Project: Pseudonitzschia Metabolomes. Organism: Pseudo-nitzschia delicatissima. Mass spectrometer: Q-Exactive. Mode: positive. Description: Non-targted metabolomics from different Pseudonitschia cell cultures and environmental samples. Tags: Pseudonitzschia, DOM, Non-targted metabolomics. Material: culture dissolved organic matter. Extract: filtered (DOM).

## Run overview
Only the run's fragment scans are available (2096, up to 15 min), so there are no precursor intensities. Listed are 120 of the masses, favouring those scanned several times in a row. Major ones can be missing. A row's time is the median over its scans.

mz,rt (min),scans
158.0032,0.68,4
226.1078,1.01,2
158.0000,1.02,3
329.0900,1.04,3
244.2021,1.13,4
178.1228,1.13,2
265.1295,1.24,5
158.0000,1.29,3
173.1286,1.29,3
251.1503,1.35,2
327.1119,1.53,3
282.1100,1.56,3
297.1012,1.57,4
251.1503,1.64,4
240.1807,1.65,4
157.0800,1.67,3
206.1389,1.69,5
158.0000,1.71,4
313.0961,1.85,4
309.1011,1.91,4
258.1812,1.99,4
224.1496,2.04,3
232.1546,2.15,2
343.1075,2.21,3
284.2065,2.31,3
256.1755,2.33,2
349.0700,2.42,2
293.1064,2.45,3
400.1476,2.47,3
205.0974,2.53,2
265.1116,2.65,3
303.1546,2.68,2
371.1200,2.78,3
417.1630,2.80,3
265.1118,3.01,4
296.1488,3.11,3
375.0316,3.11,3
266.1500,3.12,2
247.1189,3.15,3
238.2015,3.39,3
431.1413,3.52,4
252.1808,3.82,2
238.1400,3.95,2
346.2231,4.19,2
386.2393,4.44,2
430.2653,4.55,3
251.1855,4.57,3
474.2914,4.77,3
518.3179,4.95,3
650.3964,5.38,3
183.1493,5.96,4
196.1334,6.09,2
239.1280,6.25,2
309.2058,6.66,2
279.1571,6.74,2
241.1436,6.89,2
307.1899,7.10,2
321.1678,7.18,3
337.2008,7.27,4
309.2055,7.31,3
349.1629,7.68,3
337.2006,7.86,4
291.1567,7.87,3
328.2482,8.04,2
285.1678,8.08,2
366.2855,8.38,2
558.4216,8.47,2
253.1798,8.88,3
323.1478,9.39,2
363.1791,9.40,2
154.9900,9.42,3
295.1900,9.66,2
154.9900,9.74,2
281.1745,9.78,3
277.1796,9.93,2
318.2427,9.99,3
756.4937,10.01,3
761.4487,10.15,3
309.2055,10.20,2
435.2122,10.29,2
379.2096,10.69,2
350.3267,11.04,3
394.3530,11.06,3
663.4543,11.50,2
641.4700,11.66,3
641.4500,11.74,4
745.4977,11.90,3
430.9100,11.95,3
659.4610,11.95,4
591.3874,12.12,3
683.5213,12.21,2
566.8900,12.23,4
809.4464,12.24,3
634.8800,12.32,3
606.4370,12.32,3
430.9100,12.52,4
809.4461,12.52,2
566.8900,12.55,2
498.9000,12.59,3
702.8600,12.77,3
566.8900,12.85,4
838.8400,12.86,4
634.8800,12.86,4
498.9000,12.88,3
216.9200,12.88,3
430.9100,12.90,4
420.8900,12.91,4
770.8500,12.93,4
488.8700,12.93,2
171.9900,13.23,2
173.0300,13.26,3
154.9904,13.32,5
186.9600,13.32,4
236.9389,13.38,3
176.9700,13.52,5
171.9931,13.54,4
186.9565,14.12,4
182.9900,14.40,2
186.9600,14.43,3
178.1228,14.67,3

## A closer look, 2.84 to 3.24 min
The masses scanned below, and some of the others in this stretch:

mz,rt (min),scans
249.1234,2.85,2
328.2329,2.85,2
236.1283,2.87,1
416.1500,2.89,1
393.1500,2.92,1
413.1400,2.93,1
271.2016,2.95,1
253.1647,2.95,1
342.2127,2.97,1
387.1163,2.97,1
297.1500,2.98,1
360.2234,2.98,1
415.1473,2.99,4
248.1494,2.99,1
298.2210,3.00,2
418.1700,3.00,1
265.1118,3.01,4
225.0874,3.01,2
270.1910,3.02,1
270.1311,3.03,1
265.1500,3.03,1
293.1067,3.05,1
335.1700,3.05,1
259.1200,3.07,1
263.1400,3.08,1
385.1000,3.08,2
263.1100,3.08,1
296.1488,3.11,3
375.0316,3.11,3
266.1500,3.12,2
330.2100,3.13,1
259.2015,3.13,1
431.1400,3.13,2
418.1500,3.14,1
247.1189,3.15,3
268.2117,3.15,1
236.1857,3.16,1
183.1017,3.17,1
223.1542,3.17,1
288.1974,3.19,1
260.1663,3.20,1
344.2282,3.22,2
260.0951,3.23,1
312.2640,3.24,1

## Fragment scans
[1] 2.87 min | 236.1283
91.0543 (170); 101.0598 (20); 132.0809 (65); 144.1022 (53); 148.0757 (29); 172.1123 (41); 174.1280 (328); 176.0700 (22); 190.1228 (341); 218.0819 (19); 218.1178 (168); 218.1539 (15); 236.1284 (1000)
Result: Likely formula C13H17NO3 ([M+H]+, ion C13H18NO3+).
Assigned peaks:
- 91.0543 C7H7+ (C6H11NO3 lost)
- 101.0598 C5H9O2+ (C8H9NO lost)
- 132.0809 C9H10N+ (C4H8O3 lost)
- 144.1022 C7H14NO2+ (C6H4O lost)
- 148.0757 C9H10NO+ (C4H8O2 lost)
- 172.1123 C12H14N+ (CH2O2 + H2O lost)
- 174.1280 C12H16N+ (CH2O3 lost)
- 176.0700 C10H10NO2+ (C3H8O lost)
- 190.1228 C12H16NO+ (CH2O2 lost)
- 218.1178 C13H16NO2+ (H2O lost)
- 236.1284 precursor

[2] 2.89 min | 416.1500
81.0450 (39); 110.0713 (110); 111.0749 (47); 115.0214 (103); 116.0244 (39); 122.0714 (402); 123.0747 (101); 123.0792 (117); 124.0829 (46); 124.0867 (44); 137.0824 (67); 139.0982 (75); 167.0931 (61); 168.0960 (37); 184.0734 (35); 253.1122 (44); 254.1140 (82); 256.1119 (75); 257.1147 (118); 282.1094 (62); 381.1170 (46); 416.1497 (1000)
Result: Small ions: 167.0931 C7H11N4O+, 139.0982 C6H11N4+, 137.0824 C6H9N4+, 124.0867 C6H10N3+, 122.0714 C6H8N3+, 110.0713 C5H8N3+, 81.0450 C4H5N2+. Formula candidates: C18H22N7O3S+ 0.11. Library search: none.

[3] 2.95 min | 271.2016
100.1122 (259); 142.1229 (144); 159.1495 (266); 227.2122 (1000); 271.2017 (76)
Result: Likely formula C14H26N2O3 ([M+H]+, ion C14H27N2O3+). Class: Carboxylic acids and derivatives.
Assigned peaks:
- 100.1122 C6H14N+ (C8H13NO3 lost)
- 142.1229 C8H16NO+ (C6H11NO2 lost)
- 159.1495 C8H19N2O+ (C6H8O2 lost)
- 227.2122 C13H27N2O+ (CO2 lost)
- 271.2017 precursor

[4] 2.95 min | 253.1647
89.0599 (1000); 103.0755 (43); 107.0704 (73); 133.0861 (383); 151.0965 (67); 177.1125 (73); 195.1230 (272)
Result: The ion is C11H25O6+. Class: Organooxygen compounds.
Assigned peaks:
- 89.0599 C4H9O2+ (C7H16O4 lost)
- 103.0755 C5H11O2+ (C6H14O4 lost)
- 107.0704 C4H11O3+ (C7H14O3 lost)
- 133.0861 C6H13O3+ (C5H12O3 lost)
- 151.0965 C6H15O4+ (C5H10O2 lost)
- 177.1125 C8H17O4+ (C3H8O2 lost)
- 195.1230 C8H19O5+ (C3H6O lost)

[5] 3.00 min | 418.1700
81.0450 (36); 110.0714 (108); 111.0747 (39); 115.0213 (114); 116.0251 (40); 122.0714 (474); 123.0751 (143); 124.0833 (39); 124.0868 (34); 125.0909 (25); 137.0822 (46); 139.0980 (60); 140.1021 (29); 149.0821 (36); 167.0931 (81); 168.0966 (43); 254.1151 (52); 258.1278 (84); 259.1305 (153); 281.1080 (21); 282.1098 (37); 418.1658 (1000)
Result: Small ions: 167.0931 C7H11N4O+, 149.0821 C7H9N4+, 139.0980 C6H11N4+, 137.0822 C6H9N4+, 124.0868 C6H10N3+, 122.0714 C6H8N3+, 110.0714 C5H8N3+, 81.0450 C4H5N2+. Formula: undetermined. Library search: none.

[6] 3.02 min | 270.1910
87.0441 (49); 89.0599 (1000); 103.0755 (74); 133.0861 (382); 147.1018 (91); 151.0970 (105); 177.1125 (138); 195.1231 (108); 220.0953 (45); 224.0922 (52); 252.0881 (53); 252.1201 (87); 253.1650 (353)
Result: Likely formula C11H24O6 ([M+NH4]+, ion C11H28NO6+). Class: Organooxygen compounds.
Possible structures for C11H24O6 [M+NH4]+ (probability):
- 10% CC(CO)OCCOCCOCCOCCO (in silico)
- 10% CC(O)COCCOCCOCCOCCO
- 7% 2,5,8,11,14-Pentaoxahexadecan-16-ol, COCCOCCOCCOCCOCCO
- 73% other
Assigned peaks:
- 87.0441 C4H7O2+
- 89.0599 C4H9O2+
- 103.0755 C5H11O2+
- 133.0861 C6H13O3+
- 147.1018 C7H15O3+
- 151.0970 C6H15O4+ (C5H13NO2 lost)
- 177.1125 C8H17O4+
- 195.1231 C8H19O5+ (C3H9NO lost)
- 253.1650 C11H25O6+ (NH3 lost)

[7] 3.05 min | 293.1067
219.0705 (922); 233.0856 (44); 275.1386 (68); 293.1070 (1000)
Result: Formula candidates: C13H17N4O2S+ 0.66. If right, neutral C13H16N4O2S, [M+H]+. If C13H17N4O2S+: assigned product ions: 233.0856 C11H13N4S+, 219.0705 C10H11N4S+. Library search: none.

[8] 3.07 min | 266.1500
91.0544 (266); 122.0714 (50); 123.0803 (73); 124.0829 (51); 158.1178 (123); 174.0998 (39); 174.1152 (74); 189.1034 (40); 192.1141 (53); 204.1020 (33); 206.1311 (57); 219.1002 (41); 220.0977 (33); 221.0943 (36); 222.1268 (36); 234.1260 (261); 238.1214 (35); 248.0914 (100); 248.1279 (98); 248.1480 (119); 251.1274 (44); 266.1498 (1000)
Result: Best ion formula, uncertain: C13H20N3O3+.
Assigned peaks:
- 91.0544 C7H7+ (C6H13N3O3 lost)
- 122.0714 C6H8N3+ (C7H12O3 lost)
- 123.0803 C8H11O+ (C5H9N3O2 lost)
- 158.1178 C8H16NO2+ (C5H4N2O lost)
- 174.1152 C11H14N2+•
- 189.1034 C11H13N2O+ (C2H7NO2 lost)
- 192.1141 C10H14N3O+ (C3H6O2 lost)
- 204.1020 C12H14NO2+ (CH6N2O lost)
- 219.1002 C11H13N3O2+•
- 220.0977 C12H14NO3+ (CH6N2 lost)
- 251.1274 C12H17N3O3+•
- 266.1498 precursor

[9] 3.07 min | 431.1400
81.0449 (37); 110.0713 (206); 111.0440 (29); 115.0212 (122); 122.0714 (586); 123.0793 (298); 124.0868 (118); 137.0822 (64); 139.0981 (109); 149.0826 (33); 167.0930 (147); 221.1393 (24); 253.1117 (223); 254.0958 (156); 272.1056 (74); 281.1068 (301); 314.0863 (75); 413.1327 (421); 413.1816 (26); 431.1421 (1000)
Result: Small ions: 167.0930 C7H11N4O+, 149.0826 C7H9N4+, 139.0981 C6H11N4+, 137.0822 C6H9N4+, 124.0868 C6H10N3+, 122.0714 C6H8N3+, 110.0713 C5H8N3+, 81.0449 C4H5N2+. Formula: undetermined. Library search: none.

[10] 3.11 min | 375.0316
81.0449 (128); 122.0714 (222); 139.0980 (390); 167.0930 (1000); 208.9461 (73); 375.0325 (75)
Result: Formula candidates: C9H13N4NaO9P+ 0.56; C16H12ClN4O3S+ 0.13. If right, neutral C9H13N4O9P, [M+Na]+. If C9H13N4NaO9P+: fragments: 208.9461 C2H3NaO8P+, 167.0930 C7H11N4O+, 139.0980 C6H11N4+, 122.0714 C6H8N3+, 81.0449 C4H5N2+. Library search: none.

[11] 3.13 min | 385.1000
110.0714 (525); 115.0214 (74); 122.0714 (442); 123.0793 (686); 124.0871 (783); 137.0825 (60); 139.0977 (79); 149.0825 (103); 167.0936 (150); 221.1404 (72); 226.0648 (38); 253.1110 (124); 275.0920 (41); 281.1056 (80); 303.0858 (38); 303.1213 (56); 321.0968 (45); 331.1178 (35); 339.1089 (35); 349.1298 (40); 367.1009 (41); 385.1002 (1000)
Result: Small ions: 149.0825 C7H9N4+, 139.0977 C6H11N4+, 137.0825 C6H9N4+, 124.0871 C6H10N3+, 122.0714 C6H8N3+, 110.0714 C5H8N3+. Formula candidates: C15H21N4O4S2+ 0.19. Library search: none.

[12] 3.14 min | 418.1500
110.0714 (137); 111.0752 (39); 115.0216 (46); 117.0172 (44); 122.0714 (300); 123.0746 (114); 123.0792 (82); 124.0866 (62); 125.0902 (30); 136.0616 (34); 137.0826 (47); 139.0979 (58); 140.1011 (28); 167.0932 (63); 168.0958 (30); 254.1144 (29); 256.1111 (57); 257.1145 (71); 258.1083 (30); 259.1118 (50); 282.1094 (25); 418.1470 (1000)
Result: Small ions: 167.0932 C7H11N4O+, 139.0979 C6H11N4+, 137.0826 C6H9N4+, 124.0866 C6H10N3+, 122.0714 C6H8N3+, 110.0714 C5H8N3+. Formula: undetermined. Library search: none.

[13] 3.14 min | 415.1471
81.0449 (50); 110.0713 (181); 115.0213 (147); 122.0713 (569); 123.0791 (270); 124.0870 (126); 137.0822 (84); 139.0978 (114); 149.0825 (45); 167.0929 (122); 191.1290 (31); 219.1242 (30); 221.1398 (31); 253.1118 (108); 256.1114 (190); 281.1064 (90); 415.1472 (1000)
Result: Small ions: 167.0929 C7H11N4O+, 149.0825 C7H9N4+, 139.0978 C6H11N4+, 137.0822 C6H9N4+, 124.0870 C6H10N3+, 122.0713 C6H8N3+, 110.0713 C5H8N3+, 81.0449 C4H5N2+. Formula candidates: C17H27N4O4S2+ 0.26. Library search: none.

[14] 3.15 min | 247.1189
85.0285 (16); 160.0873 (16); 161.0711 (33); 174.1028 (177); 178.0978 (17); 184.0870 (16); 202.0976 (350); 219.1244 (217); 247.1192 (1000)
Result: The ion is C12H15N4O2+.
Assigned peaks:
- 85.0285 C4H5O2+ (C8H10N4 lost)
- 160.0873 C9H10N3+ (C3H5NO2 lost)
- 161.0711 C9H9N2O+ (C3H6N2O lost)
- 174.1028 C10H12N3+ (C2H3NO2 lost)
- 178.0978 C9H12N3O+ (C3H3NO lost)
- 184.0870 C11H10N3+ (CH5NO2 lost)
- 202.0976 C11H12N3O+ (CH3NO lost)
- 219.1244 C11H15N4O+ (CO lost)
- 247.1192 precursor

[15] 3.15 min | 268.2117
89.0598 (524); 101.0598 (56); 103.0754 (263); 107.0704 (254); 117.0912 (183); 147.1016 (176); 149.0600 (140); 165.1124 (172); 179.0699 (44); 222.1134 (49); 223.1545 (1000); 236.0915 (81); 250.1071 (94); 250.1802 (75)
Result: Likely formula C12H26O5 ([M+NH4]+, ion C12H30NO5+). Class: Organooxygen compounds.
Assigned peaks:
- 89.0598 C4H9O2+
- 101.0598 C5H9O2+
- 103.0754 C5H11O2+
- 107.0704 C4H11O3+ (C8H19NO2 lost)
- 117.0912 C6H13O2+
- 147.1016 C7H15O3+
- 165.1124 C7H17O4+ (C5H13NO lost)
- 223.1545 C10H23O5+ (C2H7N lost)

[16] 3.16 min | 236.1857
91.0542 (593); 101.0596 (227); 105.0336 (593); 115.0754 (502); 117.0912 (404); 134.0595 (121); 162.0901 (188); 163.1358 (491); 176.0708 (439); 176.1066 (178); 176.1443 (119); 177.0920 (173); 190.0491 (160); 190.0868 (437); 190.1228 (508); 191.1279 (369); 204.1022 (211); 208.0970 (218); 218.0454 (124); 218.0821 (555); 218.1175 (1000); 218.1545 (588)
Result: Best ion formula, uncertain: C11H26NO4+. A better scan would help confirm this.

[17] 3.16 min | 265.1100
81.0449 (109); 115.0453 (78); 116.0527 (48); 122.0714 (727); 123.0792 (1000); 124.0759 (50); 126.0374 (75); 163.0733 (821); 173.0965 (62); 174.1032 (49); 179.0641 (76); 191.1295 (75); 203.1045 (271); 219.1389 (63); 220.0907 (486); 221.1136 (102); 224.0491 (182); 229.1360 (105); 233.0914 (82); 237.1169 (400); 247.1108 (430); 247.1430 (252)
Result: Small ions: 122.0714 C6H8N3+, 81.0449 C4H5N2+. Formula: undetermined. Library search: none.

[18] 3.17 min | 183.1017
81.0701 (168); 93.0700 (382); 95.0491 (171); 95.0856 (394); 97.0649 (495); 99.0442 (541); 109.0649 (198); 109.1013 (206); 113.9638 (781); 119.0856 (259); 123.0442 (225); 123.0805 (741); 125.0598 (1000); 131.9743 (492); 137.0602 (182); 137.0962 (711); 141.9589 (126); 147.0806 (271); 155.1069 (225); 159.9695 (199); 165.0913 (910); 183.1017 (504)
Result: Likely formula C10H14O3 ([M+H]+, ion C10H15O3+).
Assigned peaks:
- 81.0701 C6H9+ (C4H6O3 lost)
- 93.0700 C7H9+ (C3H6O3 lost)
- 95.0491 C6H7O+ (C4H8O2 lost)
- 95.0856 C7H11+ (C3H4O3 lost)
- 97.0649 C6H9O+ (C4H6O2 lost)
- 99.0442 C5H7O2+ (C5H8O lost)
- 109.0649 C7H9O+ (C3H6O2 lost)
- 109.1013 C8H13+ (C2H2O3 lost)
- 119.0856 C9H11+ (CH2O2 + H2O lost)
- 123.0442 C7H7O2+ (C3H8O lost)
- 123.0805 C8H11O+ (C2H4O2 lost)
- 125.0598 C7H9O2+ (C3H6O lost)
- 137.0602 C8H9O2+ (C2H6O lost)
- 137.0962 C9H13O+ (CH2O2 lost)
- 147.0806 C10H11O+ (2 H2O lost)
- 155.1069 C9H15O2+ (CO lost)
- 165.0913 C10H13O2+ (H2O lost)
- 183.1017 precursor

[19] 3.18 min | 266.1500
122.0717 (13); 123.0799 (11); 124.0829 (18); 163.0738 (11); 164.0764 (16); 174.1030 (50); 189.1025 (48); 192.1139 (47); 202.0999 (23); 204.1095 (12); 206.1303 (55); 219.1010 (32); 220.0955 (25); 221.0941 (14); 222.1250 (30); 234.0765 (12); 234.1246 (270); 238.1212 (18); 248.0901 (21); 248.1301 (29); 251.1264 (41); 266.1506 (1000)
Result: Neutral losses: CH4O to 234.1246. Formula candidates: C13H20N3O3+ 0.60. If right, neutral C13H19N3O3, [M+H]+. If C13H20N3O3+: fragments: 234.1246 C12H16N3O2+, 192.1139 C10H14N3O+, 189.1025 C11H13N2O+, 174.1030 C10H12N3+, 123.0799 C8H11O+, 122.0717 C6H8N3+. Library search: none.

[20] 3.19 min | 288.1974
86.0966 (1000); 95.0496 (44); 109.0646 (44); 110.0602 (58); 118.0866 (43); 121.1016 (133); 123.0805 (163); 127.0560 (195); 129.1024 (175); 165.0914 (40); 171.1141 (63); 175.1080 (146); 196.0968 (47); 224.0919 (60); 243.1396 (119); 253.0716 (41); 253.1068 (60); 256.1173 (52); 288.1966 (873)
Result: Neutral losses: C2H7N to 243.1396. Small ions: 123.0805 C8H11O+, 121.1016 C9H13+, 110.0602 C6H8NO+, 86.0966 C5H12N+. Formula: undetermined. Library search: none.

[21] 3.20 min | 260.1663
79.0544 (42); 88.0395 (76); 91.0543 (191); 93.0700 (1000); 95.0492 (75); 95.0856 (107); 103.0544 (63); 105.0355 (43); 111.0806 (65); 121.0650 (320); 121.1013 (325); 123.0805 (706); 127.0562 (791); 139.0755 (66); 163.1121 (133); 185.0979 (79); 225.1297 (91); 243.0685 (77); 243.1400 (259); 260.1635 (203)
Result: Best ion formula, uncertain: C16H22NO2+.
Assigned peaks:
- 79.0544 C6H7+ (C10H15NO2 lost)
- 88.0395 C3H6NO2+ (C13H16 lost)
- 91.0543 C7H7+ (C9H15NO2 lost)
- 93.0700 C7H9+ (C9H13NO2 lost)
- 95.0492 C6H7O+ (C10H15NO lost)
- 95.0856 C7H11+ (C9H11NO2 lost)
- 103.0544 C8H7+ (C8H15NO2 lost)
- 111.0806 C7H11O+ (C9H11NO lost)
- 121.0650 C8H9O+ (C8H13NO lost)
- 121.1013 C9H13+ (C7H9NO2 lost)
- 123.0805 C8H11O+ (C8H11NO lost)
- 139.0755 C8H11O2+ (C8H11N lost)
- 163.1121 C11H15O+ (C5H7NO lost)
- 260.1635 precursor

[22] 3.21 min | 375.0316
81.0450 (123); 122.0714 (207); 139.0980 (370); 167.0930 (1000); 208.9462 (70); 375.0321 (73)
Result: Formula candidates: C9H13N4NaO9P+ 0.56; C16H12ClN4O3S+ 0.13. If right, neutral C9H13N4O9P, [M+Na]+. If C9H13N4NaO9P+: assigned product ions: 208.9462 C2H3NaO8P+, 167.0930 C7H11N4O+, 139.0980 C6H11N4+, 122.0714 C6H8N3+, 81.0450 C4H5N2+. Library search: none.

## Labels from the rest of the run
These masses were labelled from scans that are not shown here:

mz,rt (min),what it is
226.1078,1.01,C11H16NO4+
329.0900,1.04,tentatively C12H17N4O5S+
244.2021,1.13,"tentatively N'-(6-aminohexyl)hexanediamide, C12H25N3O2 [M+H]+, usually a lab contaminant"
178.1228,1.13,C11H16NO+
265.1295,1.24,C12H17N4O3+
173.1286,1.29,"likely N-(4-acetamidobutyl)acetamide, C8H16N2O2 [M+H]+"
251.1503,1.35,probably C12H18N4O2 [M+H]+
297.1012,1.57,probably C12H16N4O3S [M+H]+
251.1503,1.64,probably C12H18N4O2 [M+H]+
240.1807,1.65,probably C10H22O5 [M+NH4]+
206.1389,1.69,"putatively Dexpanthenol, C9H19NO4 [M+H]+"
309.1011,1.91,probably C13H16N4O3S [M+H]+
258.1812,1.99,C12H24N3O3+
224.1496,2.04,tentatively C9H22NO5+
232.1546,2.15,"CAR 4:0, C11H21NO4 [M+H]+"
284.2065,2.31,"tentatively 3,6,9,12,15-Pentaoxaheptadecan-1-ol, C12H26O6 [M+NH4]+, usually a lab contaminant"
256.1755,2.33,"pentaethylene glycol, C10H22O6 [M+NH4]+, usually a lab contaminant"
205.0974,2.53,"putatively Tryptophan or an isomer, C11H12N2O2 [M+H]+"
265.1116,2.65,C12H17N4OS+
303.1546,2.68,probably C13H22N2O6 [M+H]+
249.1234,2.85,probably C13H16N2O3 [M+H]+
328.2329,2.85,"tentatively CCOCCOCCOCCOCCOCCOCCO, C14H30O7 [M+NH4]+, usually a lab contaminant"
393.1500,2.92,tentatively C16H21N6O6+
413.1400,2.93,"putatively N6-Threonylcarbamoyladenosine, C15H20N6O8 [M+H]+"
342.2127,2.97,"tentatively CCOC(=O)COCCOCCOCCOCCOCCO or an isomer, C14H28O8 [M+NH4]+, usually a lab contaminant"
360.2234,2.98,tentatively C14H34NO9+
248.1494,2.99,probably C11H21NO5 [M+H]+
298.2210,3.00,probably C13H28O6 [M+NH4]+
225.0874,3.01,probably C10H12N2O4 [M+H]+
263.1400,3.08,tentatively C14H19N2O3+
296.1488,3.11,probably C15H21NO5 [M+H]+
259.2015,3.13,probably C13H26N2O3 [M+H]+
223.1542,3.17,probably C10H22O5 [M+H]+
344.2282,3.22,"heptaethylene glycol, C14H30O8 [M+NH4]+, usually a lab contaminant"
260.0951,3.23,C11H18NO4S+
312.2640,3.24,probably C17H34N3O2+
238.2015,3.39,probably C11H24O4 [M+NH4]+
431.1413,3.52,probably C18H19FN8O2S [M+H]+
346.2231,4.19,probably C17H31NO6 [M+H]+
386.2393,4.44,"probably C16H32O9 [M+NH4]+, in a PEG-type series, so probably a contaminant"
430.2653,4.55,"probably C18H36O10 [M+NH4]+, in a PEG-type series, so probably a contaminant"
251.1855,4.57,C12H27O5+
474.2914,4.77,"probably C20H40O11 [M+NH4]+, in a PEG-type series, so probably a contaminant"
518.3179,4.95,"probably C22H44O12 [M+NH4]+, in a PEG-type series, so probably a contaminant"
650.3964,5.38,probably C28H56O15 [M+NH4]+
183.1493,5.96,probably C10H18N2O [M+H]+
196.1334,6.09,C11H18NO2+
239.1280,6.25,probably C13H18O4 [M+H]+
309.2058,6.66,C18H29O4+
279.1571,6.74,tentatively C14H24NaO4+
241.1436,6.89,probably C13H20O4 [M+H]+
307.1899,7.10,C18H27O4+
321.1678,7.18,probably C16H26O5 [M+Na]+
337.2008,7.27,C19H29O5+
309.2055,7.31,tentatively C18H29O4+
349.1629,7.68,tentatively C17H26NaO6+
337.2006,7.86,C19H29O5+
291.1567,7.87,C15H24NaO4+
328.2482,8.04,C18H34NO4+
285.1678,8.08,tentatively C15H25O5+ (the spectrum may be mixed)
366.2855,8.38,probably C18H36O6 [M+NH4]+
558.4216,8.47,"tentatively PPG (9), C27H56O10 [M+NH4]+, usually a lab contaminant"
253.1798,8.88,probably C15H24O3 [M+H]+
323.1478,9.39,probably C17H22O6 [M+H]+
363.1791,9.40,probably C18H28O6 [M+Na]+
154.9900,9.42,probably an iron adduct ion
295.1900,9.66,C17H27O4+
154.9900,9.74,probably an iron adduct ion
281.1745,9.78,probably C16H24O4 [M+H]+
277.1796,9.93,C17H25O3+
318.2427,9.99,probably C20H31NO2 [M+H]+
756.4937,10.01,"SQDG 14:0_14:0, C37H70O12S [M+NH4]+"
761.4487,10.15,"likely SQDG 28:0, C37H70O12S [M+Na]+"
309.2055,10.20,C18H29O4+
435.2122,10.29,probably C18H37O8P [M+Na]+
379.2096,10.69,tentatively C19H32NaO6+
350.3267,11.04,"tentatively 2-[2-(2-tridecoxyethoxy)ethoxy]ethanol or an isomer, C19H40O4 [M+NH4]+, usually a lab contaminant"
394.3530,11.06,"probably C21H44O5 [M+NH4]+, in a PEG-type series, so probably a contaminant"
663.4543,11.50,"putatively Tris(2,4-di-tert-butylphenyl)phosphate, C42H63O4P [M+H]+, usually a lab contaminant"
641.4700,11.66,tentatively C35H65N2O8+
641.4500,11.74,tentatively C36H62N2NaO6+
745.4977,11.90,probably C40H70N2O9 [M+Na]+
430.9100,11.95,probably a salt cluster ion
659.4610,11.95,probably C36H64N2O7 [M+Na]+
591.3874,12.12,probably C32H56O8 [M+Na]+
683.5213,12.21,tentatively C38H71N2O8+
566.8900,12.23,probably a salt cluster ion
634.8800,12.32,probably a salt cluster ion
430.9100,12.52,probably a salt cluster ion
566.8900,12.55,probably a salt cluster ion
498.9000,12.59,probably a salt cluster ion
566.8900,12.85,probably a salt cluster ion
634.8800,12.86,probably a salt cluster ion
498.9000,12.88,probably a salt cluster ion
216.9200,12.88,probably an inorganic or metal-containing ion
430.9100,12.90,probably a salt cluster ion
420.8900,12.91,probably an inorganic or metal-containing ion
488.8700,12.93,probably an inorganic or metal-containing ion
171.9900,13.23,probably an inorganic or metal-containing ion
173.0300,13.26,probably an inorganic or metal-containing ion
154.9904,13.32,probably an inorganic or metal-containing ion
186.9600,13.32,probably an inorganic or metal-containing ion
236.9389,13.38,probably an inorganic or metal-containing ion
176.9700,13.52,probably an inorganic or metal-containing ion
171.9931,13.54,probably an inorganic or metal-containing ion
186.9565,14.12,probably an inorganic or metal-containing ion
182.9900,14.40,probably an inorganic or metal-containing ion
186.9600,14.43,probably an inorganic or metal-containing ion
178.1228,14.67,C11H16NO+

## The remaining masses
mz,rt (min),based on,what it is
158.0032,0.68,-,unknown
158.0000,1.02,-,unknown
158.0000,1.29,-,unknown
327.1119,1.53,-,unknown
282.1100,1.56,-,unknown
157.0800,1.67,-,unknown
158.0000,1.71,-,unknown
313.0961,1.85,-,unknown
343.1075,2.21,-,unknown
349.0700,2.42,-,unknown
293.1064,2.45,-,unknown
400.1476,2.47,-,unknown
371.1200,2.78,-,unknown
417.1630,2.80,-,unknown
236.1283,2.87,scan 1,probably C13H17NO3 [M+H]+
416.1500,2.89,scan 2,unknown
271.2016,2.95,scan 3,probably C14H26N2O3 [M+H]+
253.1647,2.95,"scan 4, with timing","probably [M+H]+ of the molecule that gives 270.1910 (C11H24O6), in a PEG-type series, so probably a contaminant"
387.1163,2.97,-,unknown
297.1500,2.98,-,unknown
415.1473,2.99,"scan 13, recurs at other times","unknown (perhaps background, or a peak's tail)"
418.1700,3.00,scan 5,unknown
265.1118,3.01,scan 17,unknown
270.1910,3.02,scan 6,"probably C11H24O6 [M+NH4]+, in a PEG-type series, so probably a contaminant"
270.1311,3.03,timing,probably [M+Na]+ of the molecule that gives 248.1494 (C11H21NO5)
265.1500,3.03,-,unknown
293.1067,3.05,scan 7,unknown
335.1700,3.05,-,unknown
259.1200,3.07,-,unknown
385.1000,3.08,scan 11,unknown
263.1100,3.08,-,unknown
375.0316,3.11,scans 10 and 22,unknown
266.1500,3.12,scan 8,tentatively C13H20N3O3+
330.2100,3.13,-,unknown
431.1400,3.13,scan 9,unknown
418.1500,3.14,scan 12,unknown
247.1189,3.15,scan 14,C12H15N4O2+
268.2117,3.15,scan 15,probably C12H26O5 [M+NH4]+
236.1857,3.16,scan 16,tentatively C11H26NO4+
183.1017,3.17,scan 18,probably C10H14O3 [M+H]+
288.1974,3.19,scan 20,unknown
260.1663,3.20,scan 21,tentatively C16H22NO2+
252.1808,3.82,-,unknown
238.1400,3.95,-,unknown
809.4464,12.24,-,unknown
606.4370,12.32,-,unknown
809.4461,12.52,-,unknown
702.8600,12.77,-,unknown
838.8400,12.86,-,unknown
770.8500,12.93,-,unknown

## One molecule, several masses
- At 2.99 min, 2 masses probably come from one molecule, C11H21NO5: 248.1494 [M+H]+ and 270.1311 [M+Na]+.
- At 3.02 min, 2 masses probably come from one molecule, C11H24O6, in a PEG-type series, so probably a contaminant: 270.1910 [M+NH4]+ and 253.1647 [M+H]+.